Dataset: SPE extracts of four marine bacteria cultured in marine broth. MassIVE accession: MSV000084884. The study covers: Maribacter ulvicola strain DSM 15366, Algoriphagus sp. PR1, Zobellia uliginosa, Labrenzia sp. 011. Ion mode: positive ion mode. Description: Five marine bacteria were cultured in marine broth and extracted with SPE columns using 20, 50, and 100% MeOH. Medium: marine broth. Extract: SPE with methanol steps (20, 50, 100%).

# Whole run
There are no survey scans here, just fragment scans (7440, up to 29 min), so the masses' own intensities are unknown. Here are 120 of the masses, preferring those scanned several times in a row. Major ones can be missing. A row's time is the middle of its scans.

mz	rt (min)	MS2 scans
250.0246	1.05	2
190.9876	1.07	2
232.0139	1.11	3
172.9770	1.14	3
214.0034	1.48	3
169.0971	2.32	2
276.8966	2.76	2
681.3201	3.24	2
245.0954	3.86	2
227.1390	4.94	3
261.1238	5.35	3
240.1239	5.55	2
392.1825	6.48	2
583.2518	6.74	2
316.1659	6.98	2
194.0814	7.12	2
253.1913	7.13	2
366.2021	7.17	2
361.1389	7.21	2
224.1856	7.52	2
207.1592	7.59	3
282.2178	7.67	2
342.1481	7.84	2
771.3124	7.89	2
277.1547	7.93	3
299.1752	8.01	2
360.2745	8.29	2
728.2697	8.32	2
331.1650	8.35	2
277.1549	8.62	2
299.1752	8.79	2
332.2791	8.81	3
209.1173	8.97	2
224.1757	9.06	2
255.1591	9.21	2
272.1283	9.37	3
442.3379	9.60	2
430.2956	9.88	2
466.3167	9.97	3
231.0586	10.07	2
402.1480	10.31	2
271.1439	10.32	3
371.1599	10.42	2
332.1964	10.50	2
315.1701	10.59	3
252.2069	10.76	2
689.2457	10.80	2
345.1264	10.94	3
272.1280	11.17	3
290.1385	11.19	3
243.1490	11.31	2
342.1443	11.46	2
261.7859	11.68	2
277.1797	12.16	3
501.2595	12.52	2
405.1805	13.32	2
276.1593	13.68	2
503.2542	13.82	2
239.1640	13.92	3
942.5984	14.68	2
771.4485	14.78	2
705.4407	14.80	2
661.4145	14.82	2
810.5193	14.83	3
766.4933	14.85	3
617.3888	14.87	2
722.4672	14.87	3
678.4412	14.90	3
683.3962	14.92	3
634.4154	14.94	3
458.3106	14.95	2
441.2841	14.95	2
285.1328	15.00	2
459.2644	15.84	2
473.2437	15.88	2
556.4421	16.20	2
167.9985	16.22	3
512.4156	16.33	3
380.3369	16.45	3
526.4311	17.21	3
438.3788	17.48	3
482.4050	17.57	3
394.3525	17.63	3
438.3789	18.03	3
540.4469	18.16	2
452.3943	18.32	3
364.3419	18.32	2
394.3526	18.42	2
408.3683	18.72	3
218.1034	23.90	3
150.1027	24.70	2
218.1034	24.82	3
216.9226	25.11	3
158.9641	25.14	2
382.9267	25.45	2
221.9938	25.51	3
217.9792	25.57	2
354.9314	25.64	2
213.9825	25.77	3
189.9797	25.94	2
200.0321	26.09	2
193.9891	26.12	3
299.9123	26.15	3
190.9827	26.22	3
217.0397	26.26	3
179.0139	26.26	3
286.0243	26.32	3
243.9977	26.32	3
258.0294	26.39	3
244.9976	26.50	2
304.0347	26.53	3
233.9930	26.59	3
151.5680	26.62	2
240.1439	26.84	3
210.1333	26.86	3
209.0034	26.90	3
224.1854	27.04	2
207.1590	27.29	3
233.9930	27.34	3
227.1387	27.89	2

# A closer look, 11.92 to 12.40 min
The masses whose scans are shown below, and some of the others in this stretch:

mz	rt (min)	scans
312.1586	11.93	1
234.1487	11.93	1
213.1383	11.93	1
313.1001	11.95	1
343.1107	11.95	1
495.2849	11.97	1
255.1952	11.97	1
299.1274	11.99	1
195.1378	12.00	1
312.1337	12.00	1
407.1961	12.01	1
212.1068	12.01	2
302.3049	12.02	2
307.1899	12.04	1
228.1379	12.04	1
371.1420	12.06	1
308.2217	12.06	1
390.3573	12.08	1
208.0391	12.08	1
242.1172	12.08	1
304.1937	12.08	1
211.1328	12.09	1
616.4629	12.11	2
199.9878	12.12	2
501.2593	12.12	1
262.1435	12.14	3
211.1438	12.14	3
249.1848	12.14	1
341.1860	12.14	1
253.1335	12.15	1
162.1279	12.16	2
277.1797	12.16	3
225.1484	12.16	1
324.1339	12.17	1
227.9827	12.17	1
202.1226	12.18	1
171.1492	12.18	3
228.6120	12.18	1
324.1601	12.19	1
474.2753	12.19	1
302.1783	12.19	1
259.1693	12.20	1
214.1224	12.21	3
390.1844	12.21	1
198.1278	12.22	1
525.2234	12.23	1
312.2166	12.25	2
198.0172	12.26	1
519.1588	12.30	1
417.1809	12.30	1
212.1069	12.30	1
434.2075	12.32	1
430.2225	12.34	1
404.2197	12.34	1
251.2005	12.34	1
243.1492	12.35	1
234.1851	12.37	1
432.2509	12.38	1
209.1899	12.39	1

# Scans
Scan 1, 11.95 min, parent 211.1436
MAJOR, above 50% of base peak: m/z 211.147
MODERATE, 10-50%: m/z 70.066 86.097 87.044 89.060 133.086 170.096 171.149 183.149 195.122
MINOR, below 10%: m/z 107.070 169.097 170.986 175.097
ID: The ion is C11H19N2O2+.

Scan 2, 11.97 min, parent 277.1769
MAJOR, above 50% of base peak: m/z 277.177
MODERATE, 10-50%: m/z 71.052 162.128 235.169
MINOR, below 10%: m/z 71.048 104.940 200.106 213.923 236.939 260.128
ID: Best ion formula, uncertain: C15H26NaO3+. This ion alone may not settle the call.

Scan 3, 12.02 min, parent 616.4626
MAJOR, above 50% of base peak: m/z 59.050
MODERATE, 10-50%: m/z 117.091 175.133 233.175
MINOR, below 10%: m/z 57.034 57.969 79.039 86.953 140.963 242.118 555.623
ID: Likely PPG (10), CC(O)COC(C)COC(C)COC(C)COC(C)COC(C)COC(C)COC(C)COC(C)COC(C)CO (C30H62O11, [M+NH4]+). Likely class: Organooxygen compounds.
Peaks: m/z 242.118 C15H16NO2+; m/z 233.175 C12H25O4+; m/z 175.133 C9H19O3+; m/z 117.091 C6H13O2+; m/z 79.039 C2H7O3+; m/z 59.050 C3H7O+; m/z 57.034 C3H5O+
Possible structures for C30H62O11 [M+NH4]+ (probability): PPG (10), CC(O)COC(C)COC(C)COC(C)COC(C)COC(C)COC(C)COC(C)COC(C)COC(C)CO: 0.80; CC(O)COC(C)COC(C)COC(C)COC(C)COCC(C)OCC(C)OCC(C)OCC(C)OCC(C)O: 0.06; not listed: 0.14

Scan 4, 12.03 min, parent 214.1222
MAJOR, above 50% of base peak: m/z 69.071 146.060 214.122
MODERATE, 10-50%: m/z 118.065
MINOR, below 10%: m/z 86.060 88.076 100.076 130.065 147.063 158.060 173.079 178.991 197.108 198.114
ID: The ion is C14H16NO+.
Peaks: m/z 214.122 precursor; m/z 158.060 C10H8NO+ (C4H8 lost); m/z 146.060 C9H8NO+ (C5H8 lost); m/z 118.065 C8H8N+ (C6H8O lost); m/z 86.060 C4H8NO+ (C10H8 lost); m/z 69.071 C5H9+ (C9H7NO lost)

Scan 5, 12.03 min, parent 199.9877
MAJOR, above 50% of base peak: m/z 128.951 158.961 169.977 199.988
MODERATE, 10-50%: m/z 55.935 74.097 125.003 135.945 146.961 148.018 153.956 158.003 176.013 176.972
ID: Likely iron adduct ion: FeC5H8N2O3+.

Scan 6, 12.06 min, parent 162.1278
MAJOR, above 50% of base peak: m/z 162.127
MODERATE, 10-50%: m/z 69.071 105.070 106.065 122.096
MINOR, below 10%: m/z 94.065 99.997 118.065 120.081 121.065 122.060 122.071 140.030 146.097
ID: The ion is C11H16N+.
Peaks: m/z 162.127 precursor; m/z 122.096 C8H12N+ (C3H4 lost); m/z 120.081 C8H10N+ (C3H6 lost); m/z 106.065 C7H8N+ (C4H8 lost); m/z 105.070 C8H9+ (C3H7N lost); m/z 94.065 C6H8N+ (C5H8 lost); m/z 69.071 C5H9+ (C6H7N lost)

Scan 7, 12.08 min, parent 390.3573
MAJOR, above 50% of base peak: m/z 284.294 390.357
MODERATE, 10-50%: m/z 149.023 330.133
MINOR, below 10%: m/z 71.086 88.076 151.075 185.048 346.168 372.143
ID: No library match. No confident formula. Fragments with one fitting formula: 88.076 C4H10NO+, 71.086 C5H11+.

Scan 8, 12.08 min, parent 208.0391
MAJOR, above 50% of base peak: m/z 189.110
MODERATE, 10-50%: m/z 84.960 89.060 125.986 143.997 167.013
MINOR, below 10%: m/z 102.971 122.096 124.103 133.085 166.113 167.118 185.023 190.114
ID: Likely calcium adduct ion: CaC7H10N3O2+.

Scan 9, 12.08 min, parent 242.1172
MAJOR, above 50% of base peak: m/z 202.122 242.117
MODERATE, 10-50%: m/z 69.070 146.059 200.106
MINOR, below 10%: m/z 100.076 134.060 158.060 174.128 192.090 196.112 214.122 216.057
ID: Best ion formula, uncertain: C15H16NO2+.
Peaks: m/z 242.117 precursor; m/z 214.122 C14H16NO+ (CO lost); m/z 200.106 C13H14NO+ (C2H2O lost); m/z 146.059 C9H8NO+ (C6H8O lost); m/z 134.060 C8H8NO+ (C7H8O lost); m/z 69.070 C5H9+ (C10H7NO2 lost)

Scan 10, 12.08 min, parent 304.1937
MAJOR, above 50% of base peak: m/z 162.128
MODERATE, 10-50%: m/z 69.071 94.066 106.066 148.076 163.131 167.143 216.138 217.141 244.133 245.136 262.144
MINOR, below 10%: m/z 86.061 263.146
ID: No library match. No confident formula. Fragments with one fitting formula: 94.066 C6H8N+, 86.061 C4H8NO+, 69.071 C5H9+.

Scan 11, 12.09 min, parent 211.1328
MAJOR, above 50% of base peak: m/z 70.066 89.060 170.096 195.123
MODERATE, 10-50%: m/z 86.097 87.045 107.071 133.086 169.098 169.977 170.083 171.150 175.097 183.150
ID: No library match. No confident formula. Neutral losses: C6H6 to 133.086. Fragments with one fitting formula: 133.086 C6H13O3+, 107.071 C4H11O3+, 89.060 C4H9O2+, 87.045 C4H7O2+, 86.097 C5H12N+. Commonly read as 133.086 (polyethylene glycol unit), 89.060 (polyethylene glycol unit), 86.097 (leucine or isoleucine immonium), though other structures fit.

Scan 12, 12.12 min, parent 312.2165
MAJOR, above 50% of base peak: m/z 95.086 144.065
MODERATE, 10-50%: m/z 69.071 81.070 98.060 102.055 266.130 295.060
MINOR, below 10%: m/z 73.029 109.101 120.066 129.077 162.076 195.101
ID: Best ion formula, uncertain: C17H30NO4+.
Peaks: m/z 195.101 C11H15O3+ (C6H15NO lost); m/z 162.076 C6H12NO4+ (C11H18 lost); m/z 144.065 C6H10NO3+ (C11H20O lost); m/z 120.066 C4H10NO3+ (C13H20O lost); m/z 109.101 C8H13+; m/z 102.055 C4H8NO2+; m/z 98.060 C5H8NO+; m/z 95.086 C7H11+; m/z 81.070 C6H9+; m/z 69.071 C5H9+

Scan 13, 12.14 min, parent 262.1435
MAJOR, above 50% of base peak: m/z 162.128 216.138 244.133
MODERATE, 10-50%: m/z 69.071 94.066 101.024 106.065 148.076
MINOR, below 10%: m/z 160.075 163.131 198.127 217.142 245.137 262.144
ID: Level 3: related to the [M+H]+ ion of 3-[N-(4-methylphenyl)carbamoyl]propanoic acid, Cc1ccc(NC(=O)CCC(=O)O)cc1, with +C4H6 (+54.0470 Da). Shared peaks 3, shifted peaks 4. Likely C15H19NO3, observed as [M+H]+. The scaffold is a hypothesis.
Peaks: m/z 262.144 precursor; m/z 244.133 C15H18NO2+ (H2O lost); m/z 216.138 C14H18NO+ (CH2O2 lost); m/z 198.127 C14H16N+ (CH2O2 + H2O lost); m/z 162.128 C11H16N+ (C4H4O3 lost); m/z 106.065 C7H8N+ (C8H12O3 lost); m/z 101.024 C4H5O3+ (C11H15N lost)

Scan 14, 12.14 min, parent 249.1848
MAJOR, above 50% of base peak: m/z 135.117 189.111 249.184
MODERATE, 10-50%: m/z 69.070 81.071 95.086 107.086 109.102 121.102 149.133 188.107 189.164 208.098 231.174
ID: The ion is C16H25O2+.
Peaks: m/z 249.184 precursor; m/z 231.174 C16H23O+ (H2O lost); m/z 189.164 C14H21+ (C2H4O2 lost); m/z 149.133 C11H17+ (C5H8O2 lost); m/z 135.117 C10H15+ (C6H10O2 lost); m/z 121.102 C9H13+ (C7H12O2 lost); m/z 109.102 C8H13+ (C8H12O2 lost); m/z 107.086 C8H11+ (C8H14O2 lost); m/z 95.086 C7H11+ (C9H14O2 lost); m/z 81.071 C6H9+ (C10H16O2 lost); m/z 69.070 C5H9+ (C11H16O2 lost)

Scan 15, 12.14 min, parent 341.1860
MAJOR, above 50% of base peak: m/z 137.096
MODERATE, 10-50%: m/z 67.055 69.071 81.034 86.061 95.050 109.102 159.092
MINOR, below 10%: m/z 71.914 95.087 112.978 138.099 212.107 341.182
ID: Ion C20H25N2O3+, likely [M+H]+ of C20H24N2O3; structure open.
Peaks: m/z 341.182 precursor; m/z 212.107 C14H14NO+ (C6H11NO2 lost); m/z 159.092 C10H11N2+ (C10H14O3 lost); m/z 137.096 C9H13O+; m/z 109.102 C8H13+; m/z 95.050 C6H7O+; m/z 86.061 C4H8NO+; m/z 81.034 C5H5O+; m/z 69.071 C5H9+; m/z 67.055 C5H7+

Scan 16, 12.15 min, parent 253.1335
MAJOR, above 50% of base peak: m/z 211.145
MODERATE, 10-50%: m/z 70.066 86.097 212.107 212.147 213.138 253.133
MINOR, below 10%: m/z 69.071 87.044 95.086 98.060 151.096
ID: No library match. No confident formula. Fragments with one fitting formula: 86.097 C5H12N+, 70.066 C4H8N+. Commonly read as 86.097 (leucine or isoleucine immonium), though other structures fit.

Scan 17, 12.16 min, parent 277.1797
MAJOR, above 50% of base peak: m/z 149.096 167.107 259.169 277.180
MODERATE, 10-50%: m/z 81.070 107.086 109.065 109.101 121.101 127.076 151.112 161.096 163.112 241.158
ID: The ion is C17H25O3+.
Peaks: m/z 277.180 precursor; m/z 259.169 C17H23O2+ (H2O lost); m/z 241.158 C17H21O+ (2 H2O lost); m/z 167.107 C10H15O2+ (C7H10O lost); m/z 163.112 C11H15O+ (C6H10O2 lost); m/z 161.096 C11H13O+ (C6H12O2 lost); m/z 151.112 C10H15O+ (C7H10O2 lost); m/z 149.096 C10H13O+ (C7H12O2 lost); m/z 127.076 C7H11O2+ (C10H14O lost); m/z 121.101 C9H13+ (C8H12O3 lost); m/z 109.101 C8H13+ (C9H12O3 lost); m/z 109.065 C7H9O+ (C10H16O2 lost); m/z 107.086 C8H11+ (C9H14O3 lost); m/z 81.070 C6H9+ (C11H16O3 lost)

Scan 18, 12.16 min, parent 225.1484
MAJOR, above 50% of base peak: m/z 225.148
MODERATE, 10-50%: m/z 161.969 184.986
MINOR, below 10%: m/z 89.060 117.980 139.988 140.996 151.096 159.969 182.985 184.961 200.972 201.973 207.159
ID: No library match. No confident formula. Fragments with one fitting formula: 89.060 C4H9O2+. Commonly read as 89.060 (polyethylene glycol unit), though other structures fit.

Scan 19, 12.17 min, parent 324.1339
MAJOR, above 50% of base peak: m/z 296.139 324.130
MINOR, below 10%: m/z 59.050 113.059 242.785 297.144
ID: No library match. Tentative formulas, best first: C18H18N3O3+, score 0.66. Top candidate: [M+H]+ of C18H17N3O3. If C18H18N3O3+: peaks explained: 296.139 C17H18N3O2+, 113.059 C6H9O2+, 59.050 C3H7O+. Neutral losses: CO to 296.139.

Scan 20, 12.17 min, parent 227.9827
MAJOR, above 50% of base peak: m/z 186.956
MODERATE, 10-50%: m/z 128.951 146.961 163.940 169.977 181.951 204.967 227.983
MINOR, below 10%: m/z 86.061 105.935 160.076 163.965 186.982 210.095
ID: Likely inorganic or metal-containing ion.

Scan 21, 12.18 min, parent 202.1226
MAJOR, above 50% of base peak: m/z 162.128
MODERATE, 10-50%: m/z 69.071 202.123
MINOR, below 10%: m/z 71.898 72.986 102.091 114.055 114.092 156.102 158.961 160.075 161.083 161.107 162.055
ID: Best ion formula, uncertain: C13H16NO+.
Peaks: m/z 202.123 precursor; m/z 69.071 C5H9+ (C8H7NO lost)

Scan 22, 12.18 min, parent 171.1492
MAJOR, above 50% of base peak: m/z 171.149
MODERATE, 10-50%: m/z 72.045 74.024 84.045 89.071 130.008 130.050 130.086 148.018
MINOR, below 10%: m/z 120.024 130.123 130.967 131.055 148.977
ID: Best ion formula, uncertain: C9H19N2O+. May be an in-source fragment.

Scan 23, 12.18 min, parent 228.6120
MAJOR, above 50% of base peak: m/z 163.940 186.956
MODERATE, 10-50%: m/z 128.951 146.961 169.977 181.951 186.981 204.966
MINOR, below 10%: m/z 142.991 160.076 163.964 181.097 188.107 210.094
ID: Likely inorganic or metal-containing ion.

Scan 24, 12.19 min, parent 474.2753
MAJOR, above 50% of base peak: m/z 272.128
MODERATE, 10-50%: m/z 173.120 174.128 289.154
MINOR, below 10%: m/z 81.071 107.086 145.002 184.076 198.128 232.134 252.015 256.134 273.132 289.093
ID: Best ion formula, uncertain: C29H36N3O3+.
Peaks: m/z 289.154 C16H21N2O3+ (C13H15N lost); m/z 272.128 C16H18NO3+; m/z 256.134 C16H18NO2+; m/z 232.134 C14H18NO2+; m/z 174.128 C12H16N+; m/z 173.120 C12H15N+•

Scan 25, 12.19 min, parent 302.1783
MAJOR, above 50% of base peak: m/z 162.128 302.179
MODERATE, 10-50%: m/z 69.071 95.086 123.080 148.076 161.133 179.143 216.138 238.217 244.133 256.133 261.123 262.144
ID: Best ion formula, uncertain: C15H28NO3S+.
Peaks: m/z 302.179 precursor; m/z 238.217 C15H28NO+ (O2S lost); m/z 216.138 C14H18NO+; m/z 179.143 C12H19O+ (C3H9NO2S lost); m/z 162.128 C11H16N+; m/z 161.133 C12H17+; m/z 148.076 C9H10NO+; m/z 123.080 C8H11O+ (C7H17NO2S lost); m/z 95.086 C7H11+; m/z 69.071 C5H9+

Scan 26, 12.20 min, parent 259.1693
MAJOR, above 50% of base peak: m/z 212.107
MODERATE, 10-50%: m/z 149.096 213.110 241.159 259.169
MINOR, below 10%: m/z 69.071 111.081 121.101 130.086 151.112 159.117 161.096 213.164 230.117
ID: Best ion formula, uncertain: C17H23O2+. Some main peaks are unassigned, so the spectrum may be mixed.

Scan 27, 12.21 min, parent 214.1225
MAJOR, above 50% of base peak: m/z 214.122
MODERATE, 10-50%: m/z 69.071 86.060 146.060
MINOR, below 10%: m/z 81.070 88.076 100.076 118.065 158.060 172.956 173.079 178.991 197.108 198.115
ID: Ion C14H16NO+, likely [M+H]+ of C14H15NO; structure open.
Peaks: m/z 214.122 precursor; m/z 158.060 C10H8NO+ (C4H8 lost); m/z 146.060 C9H8NO+ (C5H8 lost); m/z 118.065 C8H8N+ (C6H8O lost); m/z 100.076 C5H10NO+ (C9H6 lost); m/z 88.076 C4H10NO+ (C10H6 lost); m/z 86.060 C4H8NO+ (C10H8 lost); m/z 81.070 C6H9+ (C8H7NO lost); m/z 69.071 C5H9+ (C9H7NO lost)
Possible structures for C14H15NO [M+H]+ (probability): 6-(3-methylbut-2-enyl)-1H-indole-3-carbaldehyde, CC(C)=CCc1ccc2c(C=O)c[nH]c2c1: 0.07; 1-(3-methylbut-2-enyl)indole-3-carbaldehyde, CC(C)=CCn1cc(C=O)c2ccccc21: 0.05; 2-(2-methyl-3-en-2-yl)-1H-indole-3-carbaldehyde, C=CC(C)(C)c1[nH]c2ccccc2c1C=O: 0.04; not listed: 0.84

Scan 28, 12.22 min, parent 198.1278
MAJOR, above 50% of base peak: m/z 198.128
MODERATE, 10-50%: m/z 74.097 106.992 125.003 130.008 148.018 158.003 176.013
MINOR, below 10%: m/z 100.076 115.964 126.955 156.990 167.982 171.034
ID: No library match. No confident formula. Fragments with one fitting formula: 74.097 C4H12N+.

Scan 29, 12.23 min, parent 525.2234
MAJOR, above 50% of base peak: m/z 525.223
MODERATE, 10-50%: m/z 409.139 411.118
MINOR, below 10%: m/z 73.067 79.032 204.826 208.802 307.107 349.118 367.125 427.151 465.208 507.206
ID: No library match. Tentative formulas, best first: C28H33N2O8+, score 0.10.

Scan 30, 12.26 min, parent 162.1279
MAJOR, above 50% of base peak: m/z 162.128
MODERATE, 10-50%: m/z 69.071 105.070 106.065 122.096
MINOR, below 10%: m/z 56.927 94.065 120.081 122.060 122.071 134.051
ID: The ion is C11H16N+.
Peaks: m/z 162.128 precursor; m/z 122.096 C8H12N+ (C3H4 lost); m/z 120.081 C8H10N+ (C3H6 lost); m/z 106.065 C7H8N+ (C4H8 lost); m/z 105.070 C8H9+ (C3H7N lost); m/z 94.065 C6H8N+ (C5H8 lost); m/z 69.071 C5H9+ (C6H7N lost)

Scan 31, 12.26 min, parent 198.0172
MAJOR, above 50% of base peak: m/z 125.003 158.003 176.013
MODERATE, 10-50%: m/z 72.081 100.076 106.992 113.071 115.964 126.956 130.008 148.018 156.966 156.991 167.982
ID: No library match. No confident formula.

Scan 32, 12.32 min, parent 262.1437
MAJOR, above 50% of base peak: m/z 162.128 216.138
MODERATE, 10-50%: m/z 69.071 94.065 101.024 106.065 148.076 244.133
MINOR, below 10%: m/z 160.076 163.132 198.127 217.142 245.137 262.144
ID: Ion C15H20NO3+, likely [M+H]+ of C15H19NO3; structure open.
Peaks: m/z 262.144 precursor; m/z 244.133 C15H18NO2+ (H2O lost); m/z 216.138 C14H18NO+ (CH2O2 lost); m/z 198.127 C14H16N+ (CH2O2 + H2O lost); m/z 162.128 C11H16N+ (C4H4O3 lost); m/z 160.076 C10H10NO+ (C5H10O2 lost); m/z 148.076 C9H10NO+ (C6H10O2 lost); m/z 106.065 C7H8N+ (C8H12O3 lost); m/z 101.024 C4H5O3+ (C11H15N lost); m/z 94.065 C6H8N+ (C9H12O3 lost); m/z 69.071 C5H9+ (C10H11NO3 lost)

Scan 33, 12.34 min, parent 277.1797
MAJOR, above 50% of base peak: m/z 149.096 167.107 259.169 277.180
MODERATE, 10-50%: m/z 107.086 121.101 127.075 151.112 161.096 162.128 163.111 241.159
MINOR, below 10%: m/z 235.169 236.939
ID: The ion is C17H25O3+.
Peaks: m/z 277.180 precursor; m/z 259.169 C17H23O2+ (H2O lost); m/z 241.159 C17H21O+ (2 H2O lost); m/z 235.169 C15H23O2+ (C2H2O lost); m/z 167.107 C10H15O2+ (C7H10O lost); m/z 163.111 C11H15O+ (C6H10O2 lost); m/z 161.096 C11H13O+ (C6H12O2 lost); m/z 151.112 C10H15O+ (C7H10O2 lost); m/z 149.096 C10H13O+ (C7H12O2 lost); m/z 127.075 C7H11O2+ (C10H14O lost); m/z 121.101 C9H13+ (C8H12O3 lost); m/z 107.086 C8H11+ (C9H14O3 lost)

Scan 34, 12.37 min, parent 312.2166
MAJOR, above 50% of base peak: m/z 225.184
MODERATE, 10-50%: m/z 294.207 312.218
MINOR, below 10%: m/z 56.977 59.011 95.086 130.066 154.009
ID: The ion is C17H30NO4+.
Peaks: m/z 312.218 precursor; m/z 294.207 C17H28NO3+ (H2O lost); m/z 225.184 C14H25O2+ (C3H5NO2 lost); m/z 130.066 C9H8N+; m/z 95.086 C7H11+

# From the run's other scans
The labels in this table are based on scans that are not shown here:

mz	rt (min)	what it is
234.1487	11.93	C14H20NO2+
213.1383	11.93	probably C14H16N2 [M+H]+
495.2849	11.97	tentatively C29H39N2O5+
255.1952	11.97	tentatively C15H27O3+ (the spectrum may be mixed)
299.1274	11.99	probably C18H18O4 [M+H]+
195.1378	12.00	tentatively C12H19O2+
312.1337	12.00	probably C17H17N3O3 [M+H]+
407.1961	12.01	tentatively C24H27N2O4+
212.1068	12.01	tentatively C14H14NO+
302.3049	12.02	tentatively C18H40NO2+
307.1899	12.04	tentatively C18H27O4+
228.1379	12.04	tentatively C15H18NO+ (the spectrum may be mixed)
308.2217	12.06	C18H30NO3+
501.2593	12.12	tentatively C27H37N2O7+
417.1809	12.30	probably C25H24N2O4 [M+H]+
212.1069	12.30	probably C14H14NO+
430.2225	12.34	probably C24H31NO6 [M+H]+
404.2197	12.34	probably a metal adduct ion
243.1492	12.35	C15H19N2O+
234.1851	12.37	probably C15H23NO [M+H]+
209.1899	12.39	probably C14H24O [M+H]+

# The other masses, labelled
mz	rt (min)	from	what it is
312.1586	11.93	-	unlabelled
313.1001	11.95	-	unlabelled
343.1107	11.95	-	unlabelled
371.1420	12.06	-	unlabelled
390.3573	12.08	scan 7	unlabelled
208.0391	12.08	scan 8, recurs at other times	probably a calcium adduct ion (perhaps background, or a peak's tail)
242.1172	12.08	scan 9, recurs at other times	tentatively C15H16NO2+ (perhaps background, or a peak's tail)
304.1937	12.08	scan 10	unlabelled
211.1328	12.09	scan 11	unlabelled
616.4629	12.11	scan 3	likely PPG (10), C30H62O11 [M+NH4]+, usually a lab contaminant
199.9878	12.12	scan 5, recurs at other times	probably an iron adduct ion (perhaps background, or a peak's tail)
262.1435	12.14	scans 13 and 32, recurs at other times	probably C15H19NO3 [M+H]+ (perhaps background, or a peak's tail)
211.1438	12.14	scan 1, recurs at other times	probably C11H19N2O2+ (perhaps background, or a peak's tail)
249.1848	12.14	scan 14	C16H25O2+
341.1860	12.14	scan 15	probably C20H24N2O3 [M+H]+
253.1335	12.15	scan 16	unlabelled
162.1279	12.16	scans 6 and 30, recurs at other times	C11H16N+ (perhaps background, or a peak's tail)
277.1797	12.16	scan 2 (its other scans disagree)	tentatively C15H26NaO3+
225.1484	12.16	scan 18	unlabelled
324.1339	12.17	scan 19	unlabelled
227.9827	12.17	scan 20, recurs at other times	probably an inorganic or metal-containing ion (perhaps background, or a peak's tail)
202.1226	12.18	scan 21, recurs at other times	tentatively C13H16NO+ (perhaps background, or a peak's tail)
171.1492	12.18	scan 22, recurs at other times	tentatively C9H19N2O+ (perhaps background, or a peak's tail)
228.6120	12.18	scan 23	probably an inorganic or metal-containing ion
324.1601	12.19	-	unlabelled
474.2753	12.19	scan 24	tentatively C29H36N3O3+
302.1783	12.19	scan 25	tentatively C15H28NO3S+
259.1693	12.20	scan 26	tentatively C17H23O2+ (the spectrum may be mixed)
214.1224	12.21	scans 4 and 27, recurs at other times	probably C14H15NO [M+H]+ (perhaps background, or a peak's tail)
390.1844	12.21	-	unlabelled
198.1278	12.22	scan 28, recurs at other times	unlabelled (perhaps background, or a peak's tail)
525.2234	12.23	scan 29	unlabelled
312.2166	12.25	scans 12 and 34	tentatively C17H30NO4+
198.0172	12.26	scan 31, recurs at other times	unlabelled (perhaps background, or a peak's tail)
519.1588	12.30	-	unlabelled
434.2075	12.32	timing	probably [M+NH4]+ of the molecule that gives 417.1809 (C25H24N2O4)
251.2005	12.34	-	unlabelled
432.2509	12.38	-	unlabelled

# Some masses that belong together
- At 12.30 min, 2 masses probably come from one molecule, C25H24N2O4: 417.1809 [M+H]+ and 434.2075 [M+NH4]+.